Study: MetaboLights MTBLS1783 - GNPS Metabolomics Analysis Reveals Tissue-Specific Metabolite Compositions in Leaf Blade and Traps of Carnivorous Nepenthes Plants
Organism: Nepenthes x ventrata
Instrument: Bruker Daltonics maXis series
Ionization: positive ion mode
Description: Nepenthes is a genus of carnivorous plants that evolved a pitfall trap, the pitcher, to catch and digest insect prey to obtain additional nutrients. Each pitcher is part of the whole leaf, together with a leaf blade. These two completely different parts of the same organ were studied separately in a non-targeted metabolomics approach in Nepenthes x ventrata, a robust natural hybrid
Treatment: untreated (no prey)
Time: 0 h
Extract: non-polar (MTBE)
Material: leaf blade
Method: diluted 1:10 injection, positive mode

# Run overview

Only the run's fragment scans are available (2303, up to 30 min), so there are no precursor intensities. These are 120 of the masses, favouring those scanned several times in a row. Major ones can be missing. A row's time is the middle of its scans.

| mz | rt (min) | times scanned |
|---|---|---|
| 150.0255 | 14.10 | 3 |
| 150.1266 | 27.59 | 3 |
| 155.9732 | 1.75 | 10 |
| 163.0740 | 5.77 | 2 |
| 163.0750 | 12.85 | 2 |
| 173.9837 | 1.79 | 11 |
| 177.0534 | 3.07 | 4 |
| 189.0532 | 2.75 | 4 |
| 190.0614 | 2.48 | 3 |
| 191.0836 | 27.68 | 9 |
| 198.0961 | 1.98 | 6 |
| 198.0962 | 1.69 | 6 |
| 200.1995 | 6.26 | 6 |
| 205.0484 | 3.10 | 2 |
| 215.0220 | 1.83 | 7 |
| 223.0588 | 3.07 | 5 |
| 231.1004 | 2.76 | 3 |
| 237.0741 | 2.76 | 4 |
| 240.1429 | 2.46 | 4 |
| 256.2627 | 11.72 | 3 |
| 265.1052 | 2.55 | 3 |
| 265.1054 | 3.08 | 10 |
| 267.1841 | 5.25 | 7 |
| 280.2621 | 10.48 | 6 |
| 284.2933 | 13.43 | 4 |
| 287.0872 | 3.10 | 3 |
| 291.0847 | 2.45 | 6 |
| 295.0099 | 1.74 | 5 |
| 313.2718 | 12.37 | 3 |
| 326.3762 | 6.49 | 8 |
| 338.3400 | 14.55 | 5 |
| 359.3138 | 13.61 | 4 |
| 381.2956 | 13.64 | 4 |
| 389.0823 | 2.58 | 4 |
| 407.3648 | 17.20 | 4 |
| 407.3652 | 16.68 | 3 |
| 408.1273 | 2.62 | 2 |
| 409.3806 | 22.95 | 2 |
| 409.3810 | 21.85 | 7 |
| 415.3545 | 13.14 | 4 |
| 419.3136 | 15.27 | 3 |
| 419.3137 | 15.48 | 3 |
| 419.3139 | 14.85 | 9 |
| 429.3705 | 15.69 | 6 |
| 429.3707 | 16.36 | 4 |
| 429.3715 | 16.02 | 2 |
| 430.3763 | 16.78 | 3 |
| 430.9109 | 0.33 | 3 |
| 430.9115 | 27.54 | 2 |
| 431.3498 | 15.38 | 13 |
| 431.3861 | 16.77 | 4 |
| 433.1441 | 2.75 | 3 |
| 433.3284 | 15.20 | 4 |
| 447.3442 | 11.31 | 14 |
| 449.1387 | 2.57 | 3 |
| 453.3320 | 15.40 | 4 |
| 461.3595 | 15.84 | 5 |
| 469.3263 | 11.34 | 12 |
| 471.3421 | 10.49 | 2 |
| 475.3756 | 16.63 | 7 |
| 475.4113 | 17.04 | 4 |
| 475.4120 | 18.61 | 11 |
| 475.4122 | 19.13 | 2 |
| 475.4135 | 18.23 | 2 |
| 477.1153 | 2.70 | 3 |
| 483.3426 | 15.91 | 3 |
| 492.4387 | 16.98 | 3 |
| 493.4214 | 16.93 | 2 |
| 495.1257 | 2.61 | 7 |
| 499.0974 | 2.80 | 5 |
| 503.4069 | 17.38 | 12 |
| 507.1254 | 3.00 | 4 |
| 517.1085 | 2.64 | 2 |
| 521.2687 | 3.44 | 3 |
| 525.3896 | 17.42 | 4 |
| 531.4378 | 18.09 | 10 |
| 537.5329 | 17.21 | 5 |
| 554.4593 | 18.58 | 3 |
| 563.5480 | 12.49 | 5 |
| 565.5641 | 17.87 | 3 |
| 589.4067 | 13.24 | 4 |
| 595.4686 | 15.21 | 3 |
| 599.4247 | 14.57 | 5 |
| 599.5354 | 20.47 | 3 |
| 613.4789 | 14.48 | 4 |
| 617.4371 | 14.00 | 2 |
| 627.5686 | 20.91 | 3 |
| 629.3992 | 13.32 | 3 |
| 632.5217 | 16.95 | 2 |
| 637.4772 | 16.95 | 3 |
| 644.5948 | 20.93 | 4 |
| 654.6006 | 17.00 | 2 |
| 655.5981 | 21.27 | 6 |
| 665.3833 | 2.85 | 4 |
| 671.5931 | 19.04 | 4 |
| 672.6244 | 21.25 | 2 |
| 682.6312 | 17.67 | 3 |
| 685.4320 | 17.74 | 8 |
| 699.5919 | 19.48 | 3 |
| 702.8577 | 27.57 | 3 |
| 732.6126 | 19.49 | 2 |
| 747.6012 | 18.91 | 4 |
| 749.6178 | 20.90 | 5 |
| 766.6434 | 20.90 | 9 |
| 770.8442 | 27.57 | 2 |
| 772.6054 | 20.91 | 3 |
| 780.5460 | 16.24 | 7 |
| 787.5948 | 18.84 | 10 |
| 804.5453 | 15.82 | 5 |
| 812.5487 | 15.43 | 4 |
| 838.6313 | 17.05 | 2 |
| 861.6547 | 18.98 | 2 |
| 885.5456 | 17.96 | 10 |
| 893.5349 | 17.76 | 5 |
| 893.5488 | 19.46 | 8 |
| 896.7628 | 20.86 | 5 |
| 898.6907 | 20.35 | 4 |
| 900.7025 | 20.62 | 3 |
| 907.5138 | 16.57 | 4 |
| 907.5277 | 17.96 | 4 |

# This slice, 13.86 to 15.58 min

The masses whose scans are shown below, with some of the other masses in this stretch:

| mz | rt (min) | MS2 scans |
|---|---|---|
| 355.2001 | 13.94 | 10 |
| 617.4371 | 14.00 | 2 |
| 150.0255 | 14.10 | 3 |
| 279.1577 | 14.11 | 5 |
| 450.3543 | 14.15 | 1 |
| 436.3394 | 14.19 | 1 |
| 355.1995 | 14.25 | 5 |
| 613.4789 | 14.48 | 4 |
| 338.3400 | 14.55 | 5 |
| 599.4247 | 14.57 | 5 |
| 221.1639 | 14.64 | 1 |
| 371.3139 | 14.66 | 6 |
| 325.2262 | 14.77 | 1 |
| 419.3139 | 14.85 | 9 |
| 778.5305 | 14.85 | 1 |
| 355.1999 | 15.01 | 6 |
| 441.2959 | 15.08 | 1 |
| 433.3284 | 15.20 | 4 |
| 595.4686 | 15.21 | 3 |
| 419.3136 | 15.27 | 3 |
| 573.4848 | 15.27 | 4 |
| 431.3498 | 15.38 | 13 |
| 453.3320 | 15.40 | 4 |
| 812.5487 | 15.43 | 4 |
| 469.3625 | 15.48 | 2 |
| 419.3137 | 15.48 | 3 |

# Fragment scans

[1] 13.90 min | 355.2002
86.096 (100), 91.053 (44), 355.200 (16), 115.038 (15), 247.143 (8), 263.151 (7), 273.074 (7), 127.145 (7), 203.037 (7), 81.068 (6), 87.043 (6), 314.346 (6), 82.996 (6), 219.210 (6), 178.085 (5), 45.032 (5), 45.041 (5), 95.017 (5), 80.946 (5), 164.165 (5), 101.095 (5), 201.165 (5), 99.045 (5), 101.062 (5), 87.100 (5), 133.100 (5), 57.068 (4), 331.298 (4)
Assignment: Tentative composition C21H27N2O3+. (p = 0.79).
Peak assignments:
  86.096: C5H12N+
  91.053: C7H7+
  99.045: C5H7O2+
  101.095: C6H13O+
  115.038: C5H7O3+
  133.100: C10H13+
  178.085: C10H12NO2+
  247.143: C14H19N2O2+
  355.200: C21H27N2O3+ precursor

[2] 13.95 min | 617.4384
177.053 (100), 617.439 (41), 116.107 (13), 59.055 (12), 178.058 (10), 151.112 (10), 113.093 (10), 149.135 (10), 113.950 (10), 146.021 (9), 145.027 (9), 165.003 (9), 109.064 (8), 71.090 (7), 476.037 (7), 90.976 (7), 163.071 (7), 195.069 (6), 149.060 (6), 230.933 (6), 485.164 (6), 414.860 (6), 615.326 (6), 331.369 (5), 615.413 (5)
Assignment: Ion C37H61O7+, likely [M+H]+ of C37H60O7; structure open. (p = 0.70).
Peak assignments:
  109.064: C7H9O+
  149.060: C9H9O2+
  151.112: C10H15O+
  165.003: C4H5O7+
  177.053: C10H9O3+
  617.439: C37H61O7+ precursor
Structure candidates for C37H60O7 [M+H]+, most likely first:
  COc1cc(C=CC(=O)OCC2COC(=O)CCCCCCCCCCCCCCCCCCCCCCCO2)ccc1O: 0.34
  none of these: 0.66

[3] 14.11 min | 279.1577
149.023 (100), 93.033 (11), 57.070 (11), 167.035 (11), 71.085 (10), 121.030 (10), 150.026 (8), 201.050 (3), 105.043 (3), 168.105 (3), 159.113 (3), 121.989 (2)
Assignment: Tentatively MEHP, CCCCC(CC)COC(=O)c1ccccc1C(=O)O (C16H22O4, [M+H]+). (p = 0.63). Class: Benzene and substituted derivatives.
Peak assignments:
  57.070: C4H9+
  71.085: C5H11+
  93.033: C6H5O+
  149.023: C8H5O3+
  167.035: C8H7O4+
Structure candidates for C16H22O4 [M+H]+, most likely first:
  MEHP, CCCCC(CC)COC(=O)c1ccccc1C(=O)O: 0.63
  Octyl hydrogen phthalate, CCCCCCCCOC(=O)c1ccccc1C(=O)O: 0.04
  none of these: 0.33

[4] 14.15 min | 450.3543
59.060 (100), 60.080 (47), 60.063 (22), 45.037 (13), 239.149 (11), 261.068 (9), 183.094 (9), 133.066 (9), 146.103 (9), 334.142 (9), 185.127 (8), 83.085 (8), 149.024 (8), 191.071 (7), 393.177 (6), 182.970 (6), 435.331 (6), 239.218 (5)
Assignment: By mass alone: 83.085 C6H11+, 60.080 C3H10N+, 59.060 C2H7N2+.

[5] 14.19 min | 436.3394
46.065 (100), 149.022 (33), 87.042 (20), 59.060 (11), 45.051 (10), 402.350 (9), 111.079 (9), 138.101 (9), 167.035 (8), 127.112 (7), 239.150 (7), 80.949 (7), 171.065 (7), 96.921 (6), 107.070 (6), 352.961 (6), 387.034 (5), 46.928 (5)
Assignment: Tentative composition C26H46NO4+. (p = 0.78). Class: Benzene and substituted derivatives.
Peak assignments:
  46.065: C2H8N+
  107.070: C4H11O3+
  111.079: C7H11O+
  127.112: C8H15O+
  149.022: C8H5O3+
  171.065: C8H11O4+
Structure candidates for C26H42O4 [M+NH4]+, most likely first:
  Dinonyl phthalate, CCCCCCCCCOC(=O)c1ccccc1C(=O)OCCCCCCCCC: 0.11
  2-octadecoxycarbonylbenzoic acid, CCCCCCCCCCCCCCCCCCOC(=O)c1ccccc1C(=O)O: 0.06
  bis(2-ethylheptyl) benzene-1,2-dicarboxylate, CCCCCC(CC)COC(=O)c1ccccc1C(=O)OCC(CC)CCCCC: 0.06
  Octyl decyl phthalate, CCCCCCCCCCOC(=O)c1ccccc1C(=O)OCCCCCCCC: 0.04
  none of these: 0.73

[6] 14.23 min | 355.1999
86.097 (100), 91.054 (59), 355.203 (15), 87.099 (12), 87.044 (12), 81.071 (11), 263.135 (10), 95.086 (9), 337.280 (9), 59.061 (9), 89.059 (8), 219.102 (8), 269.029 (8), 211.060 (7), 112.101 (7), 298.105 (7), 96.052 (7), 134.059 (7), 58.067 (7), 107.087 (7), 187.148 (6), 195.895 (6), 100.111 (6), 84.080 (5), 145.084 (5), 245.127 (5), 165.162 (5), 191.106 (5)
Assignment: Ion formula C21H27N2O3+; adduct and structure open. This scan alone may not settle the call. (p = 0.92).
Peak assignments:
  59.061: C2H7N2+
  84.080: C5H10N+
  86.097: C5H12N+
  87.044: C4H7O2+
  91.054: C7H7+
  95.086: C7H11+
  100.111: C6H14N+
  134.059: C8H8NO+
  187.148: C14H19+
  191.106: C12H15O2+
  219.102: C13H15O3+
  245.127: C14H17N2O2+
  355.203: C21H27N2O3+ precursor

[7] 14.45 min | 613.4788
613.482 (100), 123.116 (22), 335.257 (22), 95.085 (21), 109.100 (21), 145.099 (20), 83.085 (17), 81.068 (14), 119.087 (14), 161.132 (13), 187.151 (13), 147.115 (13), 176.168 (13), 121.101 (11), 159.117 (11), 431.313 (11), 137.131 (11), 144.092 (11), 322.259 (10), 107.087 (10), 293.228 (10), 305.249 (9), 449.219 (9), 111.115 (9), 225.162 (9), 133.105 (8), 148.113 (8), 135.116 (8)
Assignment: Tentative composition C39H65O5+.

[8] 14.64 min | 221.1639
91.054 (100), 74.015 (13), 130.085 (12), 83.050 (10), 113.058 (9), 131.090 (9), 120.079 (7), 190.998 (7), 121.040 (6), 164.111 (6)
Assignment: Ion C13H21N2O+, likely [M+H]+ of C13H20N2O; structure open. This scan alone may not settle the call. (p = 0.75).
Peak assignments:
  91.054: C7H7+
  120.079: C8H10N+
  121.040: C6H5N2O+

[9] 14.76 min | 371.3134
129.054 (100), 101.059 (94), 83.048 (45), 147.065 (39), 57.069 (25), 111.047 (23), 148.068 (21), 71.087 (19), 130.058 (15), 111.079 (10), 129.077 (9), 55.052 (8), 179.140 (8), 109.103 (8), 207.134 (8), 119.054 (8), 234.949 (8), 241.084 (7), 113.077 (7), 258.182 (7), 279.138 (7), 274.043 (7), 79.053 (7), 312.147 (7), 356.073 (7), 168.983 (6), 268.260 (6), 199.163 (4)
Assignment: Ion formula C22H43O4+; adduct and structure open. This scan alone may not settle the call. (p = 0.97).
Peak assignments:
  57.069: C4H9+
  83.048: C5H7O+
  101.059: C5H9O2+
  129.054: C6H9O3+
  147.065: C6H11O4+

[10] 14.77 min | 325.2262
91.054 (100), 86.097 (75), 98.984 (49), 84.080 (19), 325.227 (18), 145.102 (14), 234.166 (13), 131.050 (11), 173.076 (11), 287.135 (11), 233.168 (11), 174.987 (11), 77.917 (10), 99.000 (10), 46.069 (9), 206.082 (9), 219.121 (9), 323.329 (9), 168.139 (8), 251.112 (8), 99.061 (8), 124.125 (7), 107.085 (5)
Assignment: Ion formula C21H29N2O+; adduct and structure open. This scan alone may not settle the call. (p = 0.97).
Peak assignments:
  84.080: C5H10N+
  86.097: C5H12N+
  91.054: C7H7+
  107.085: C8H11+
  168.139: C10H18NO+
  325.227: C21H29N2O+ precursor

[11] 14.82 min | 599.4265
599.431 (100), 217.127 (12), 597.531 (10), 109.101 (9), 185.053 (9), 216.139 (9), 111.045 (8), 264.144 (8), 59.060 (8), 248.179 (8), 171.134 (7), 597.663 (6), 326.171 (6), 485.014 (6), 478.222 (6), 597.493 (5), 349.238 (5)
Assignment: Tentative composition C35H60NaO6+. This scan alone may not settle the call.

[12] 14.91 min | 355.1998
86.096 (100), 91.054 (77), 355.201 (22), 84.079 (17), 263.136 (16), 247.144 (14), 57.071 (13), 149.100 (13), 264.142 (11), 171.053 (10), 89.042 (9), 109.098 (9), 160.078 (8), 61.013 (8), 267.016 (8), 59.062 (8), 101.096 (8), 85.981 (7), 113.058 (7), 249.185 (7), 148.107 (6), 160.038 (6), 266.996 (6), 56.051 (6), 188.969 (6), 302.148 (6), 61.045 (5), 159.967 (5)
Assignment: Tentative composition C21H27N2O3+. This scan alone may not settle the call. (p = 0.83).
Peak assignments:
  56.051: C3H6N+
  57.071: C4H9+
  86.096: C5H12N+
  91.054: C7H7+
  101.096: C6H13O+
  160.038: C9H6NO2+
  247.144: C14H19N2O2+
  355.201: C21H27N2O3+ precursor

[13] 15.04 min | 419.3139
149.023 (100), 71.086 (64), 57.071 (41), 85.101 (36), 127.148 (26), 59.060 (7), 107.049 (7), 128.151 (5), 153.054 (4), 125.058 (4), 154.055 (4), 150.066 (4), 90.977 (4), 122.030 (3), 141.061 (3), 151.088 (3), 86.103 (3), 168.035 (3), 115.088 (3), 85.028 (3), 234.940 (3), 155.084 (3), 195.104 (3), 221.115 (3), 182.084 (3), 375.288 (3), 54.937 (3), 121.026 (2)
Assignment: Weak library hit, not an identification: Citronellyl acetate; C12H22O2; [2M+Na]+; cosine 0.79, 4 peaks. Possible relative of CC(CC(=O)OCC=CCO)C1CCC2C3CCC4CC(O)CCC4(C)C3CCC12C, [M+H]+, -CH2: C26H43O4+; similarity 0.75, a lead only. By mass alone: 127.148 C9H19+, 85.101 C6H13+, 71.086 C5H11+, 59.060 C2H7N2+, 57.071 C4H9+.

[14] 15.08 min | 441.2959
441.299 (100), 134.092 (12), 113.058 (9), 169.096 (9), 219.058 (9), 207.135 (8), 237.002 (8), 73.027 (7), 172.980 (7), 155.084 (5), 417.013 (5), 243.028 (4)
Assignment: Tentative composition C26H42NaO4+. This scan alone may not settle the call.

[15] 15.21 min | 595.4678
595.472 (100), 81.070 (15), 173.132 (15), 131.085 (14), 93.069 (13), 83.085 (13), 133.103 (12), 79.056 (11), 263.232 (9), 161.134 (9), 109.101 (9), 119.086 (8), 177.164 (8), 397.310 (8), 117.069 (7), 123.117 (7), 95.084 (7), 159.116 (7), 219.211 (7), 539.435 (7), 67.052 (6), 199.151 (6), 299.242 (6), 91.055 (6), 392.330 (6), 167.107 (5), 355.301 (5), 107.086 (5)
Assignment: Tentative composition C39H63O4+. (p = 0.87). Class: Glycerolipids.
Peak assignments:
  81.070: C6H9+
  83.085: C6H11+
  93.069: C7H9+
  95.084: C7H11+
  107.086: C8H11+
  109.101: C8H13+
  117.069: C9H9+
  119.086: C9H11+
  123.117: C9H15+
  131.085: C10H11+
  159.116: C12H15+
  167.107: C10H15O2+
  173.132: C13H17+
  177.164: C13H21+
  219.211: C16H27+
  355.301: C25H39O+
  392.330: C25H44O3+•
  397.310: C27H41O2+
  595.472: C39H63O4+ precursor

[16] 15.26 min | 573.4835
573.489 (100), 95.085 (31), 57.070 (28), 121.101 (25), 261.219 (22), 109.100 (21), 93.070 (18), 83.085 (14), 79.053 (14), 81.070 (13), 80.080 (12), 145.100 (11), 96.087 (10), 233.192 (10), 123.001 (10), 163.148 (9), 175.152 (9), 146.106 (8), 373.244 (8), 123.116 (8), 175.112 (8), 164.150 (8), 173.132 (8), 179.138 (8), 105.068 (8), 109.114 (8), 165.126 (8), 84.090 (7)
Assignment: Tentative composition C37H65O4+. (p = 0.59).
Peak assignments:
  57.070: C4H9+
  79.053: C6H7+
  81.070: C6H9+
  83.085: C6H11+
  93.070: C7H9+
  95.085: C7H11+
  109.100: C8H13+
  121.101: C9H13+
  123.116: C9H15+
  145.100: C11H13+
  163.148: C12H19+
  173.132: C13H17+
  175.112: C12H15O+
  261.219: C18H29O+
  573.489: C37H65O4+ precursor

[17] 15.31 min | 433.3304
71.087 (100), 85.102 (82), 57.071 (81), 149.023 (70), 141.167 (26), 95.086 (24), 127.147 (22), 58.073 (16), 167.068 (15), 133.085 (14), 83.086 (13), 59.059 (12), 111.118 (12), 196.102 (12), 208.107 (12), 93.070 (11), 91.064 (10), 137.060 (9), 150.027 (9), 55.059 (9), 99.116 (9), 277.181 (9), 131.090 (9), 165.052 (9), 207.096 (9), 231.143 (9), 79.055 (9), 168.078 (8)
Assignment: Tentative composition C27H45O4+. (p = 0.80).
Peak assignments:
  57.071: C4H9+
  71.087: C5H11+
  79.055: C6H7+
  83.086: C6H11+
  85.102: C6H13+
  93.070: C7H9+
  95.086: C7H11+
  99.116: C7H15+
  127.147: C9H19+
  137.060: C8H9O2+
  149.023: C8H5O3+
  277.181: C17H25O3+

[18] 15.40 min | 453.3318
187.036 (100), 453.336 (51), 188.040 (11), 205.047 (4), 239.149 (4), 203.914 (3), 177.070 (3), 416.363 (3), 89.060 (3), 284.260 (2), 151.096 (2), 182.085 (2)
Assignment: Tentative composition C28H46NaO3+. (p = 0.58).
Peak assignments:
  187.036: C9H8NaO3+
  453.336: C28H46NaO3+ precursor
Structure candidates for C28H46O3 [M+Na]+, most likely first:
  Cc1c(O)cc2c(c1C=O)OC(C)(CCCC(C)CCCC(C)CCCC(C)C)CC2: 0.11
  Cc1cc(O)c(C=O)c2c1OC(C)(CCCC(C)CCCC(C)CCCC(C)C)CC2: 0.10
  CC(=O)c1c(O)ccc2c1OC(C)(CCCC(C)CCCC(C)CCCC(C)C)CC2: 0.06
  CC(=O)c1cc2c(cc1O)OC(C)(CCCC(C)CCCC(C)CCCC(C)C)CC2: 0.04
  none of these: 0.69

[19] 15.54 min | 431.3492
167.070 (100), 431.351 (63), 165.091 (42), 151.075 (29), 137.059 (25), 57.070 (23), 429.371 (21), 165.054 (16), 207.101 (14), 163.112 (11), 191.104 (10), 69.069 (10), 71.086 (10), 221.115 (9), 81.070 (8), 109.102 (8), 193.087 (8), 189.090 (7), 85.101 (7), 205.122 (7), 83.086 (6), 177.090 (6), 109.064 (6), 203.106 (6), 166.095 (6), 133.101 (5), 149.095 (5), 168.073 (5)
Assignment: Tentative composition C28H47O3+. (p = 0.78).
Peak assignments:
  57.070: C4H9+
  69.069: C5H9+
  71.086: C5H11+
  81.070: C6H9+
  83.086: C6H11+
  85.101: C6H13+
  109.064: C7H9O+
  109.102: C8H13+
  133.101: C10H13+
  137.059: C8H9O2+
  149.095: C10H13O+
  151.075: C9H11O2+
  163.112: C11H15O+
  165.054: C9H9O3+
  165.091: C10H13O2+
  167.070: C9H11O3+
  177.090: C11H13O2+
  189.090: C12H13O2+
  193.087: C11H13O3+
  203.106: C13H15O2+
  205.122: C13H17O2+
  207.101: C12H15O3+
  221.115: C13H17O3+
  431.351: C28H47O3+ precursor
Structure candidates for C28H46O3 [M+H]+, most likely first:
  CC(=CCC1=C(O)C(C)=C(C)C(=O)C1=O)CCCC(C)CCCC(C)CCCC(C)C: 0.09
  CC1=C(C)C2=C(CCC(C)(CCCC(C)CCCC(C)CCCC(C)C)O2)C(=O)C1=O: 0.07
  COC1=C(CC=C(C)CCCC(C)CCCC(C)CCCC(C)C)C(=O)C(C)=CC1=O: 0.04
  Cc1c(O)cc2c(c1C)OC(C)(CCCC(C)CCCC(C)CCCC(C)C)CC2=O: 0.03
  none of these: 0.77

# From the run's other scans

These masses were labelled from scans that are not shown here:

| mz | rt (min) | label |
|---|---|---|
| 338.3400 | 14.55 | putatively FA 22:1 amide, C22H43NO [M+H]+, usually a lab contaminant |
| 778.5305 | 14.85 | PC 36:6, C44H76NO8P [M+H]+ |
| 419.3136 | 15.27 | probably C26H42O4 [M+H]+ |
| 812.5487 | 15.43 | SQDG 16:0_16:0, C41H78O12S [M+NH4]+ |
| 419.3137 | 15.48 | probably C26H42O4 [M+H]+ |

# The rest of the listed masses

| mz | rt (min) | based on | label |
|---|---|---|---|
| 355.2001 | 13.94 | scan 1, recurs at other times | tentatively C21H27N2O3+ (perhaps background, or a peak's tail) |
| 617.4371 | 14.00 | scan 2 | probably C37H60O7 [M+H]+ |
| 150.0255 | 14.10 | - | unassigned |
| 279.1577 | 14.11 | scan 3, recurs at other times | tentatively MEHP, C16H22O4 [M+H]+, usually a lab contaminant (perhaps background, or a peak's tail) |
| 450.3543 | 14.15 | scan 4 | unassigned |
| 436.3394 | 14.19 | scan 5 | tentatively C26H46NO4+ |
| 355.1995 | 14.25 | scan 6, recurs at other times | probably C21H27N2O3+ (perhaps background, or a peak's tail) |
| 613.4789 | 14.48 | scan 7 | tentatively C39H65O5+ |
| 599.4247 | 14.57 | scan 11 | tentatively C35H60NaO6+ |
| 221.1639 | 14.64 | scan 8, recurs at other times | probably C13H20N2O [M+H]+ (perhaps background, or a peak's tail) |
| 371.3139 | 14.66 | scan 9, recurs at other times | probably C22H43O4+ (perhaps background, or a peak's tail) |
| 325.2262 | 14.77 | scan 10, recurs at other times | probably C21H29N2O+ (perhaps background, or a peak's tail) |
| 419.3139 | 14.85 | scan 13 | unassigned |
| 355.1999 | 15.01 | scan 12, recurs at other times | tentatively C21H27N2O3+ (perhaps background, or a peak's tail) |
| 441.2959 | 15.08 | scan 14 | tentatively C26H42NaO4+ |
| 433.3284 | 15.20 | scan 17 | tentatively C27H45O4+ |
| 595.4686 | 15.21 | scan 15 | tentatively C39H63O4+ |
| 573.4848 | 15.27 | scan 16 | tentatively C37H65O4+ |
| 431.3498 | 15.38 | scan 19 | tentatively C28H47O3+ |
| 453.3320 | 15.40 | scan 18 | tentatively C28H46NaO3+ |
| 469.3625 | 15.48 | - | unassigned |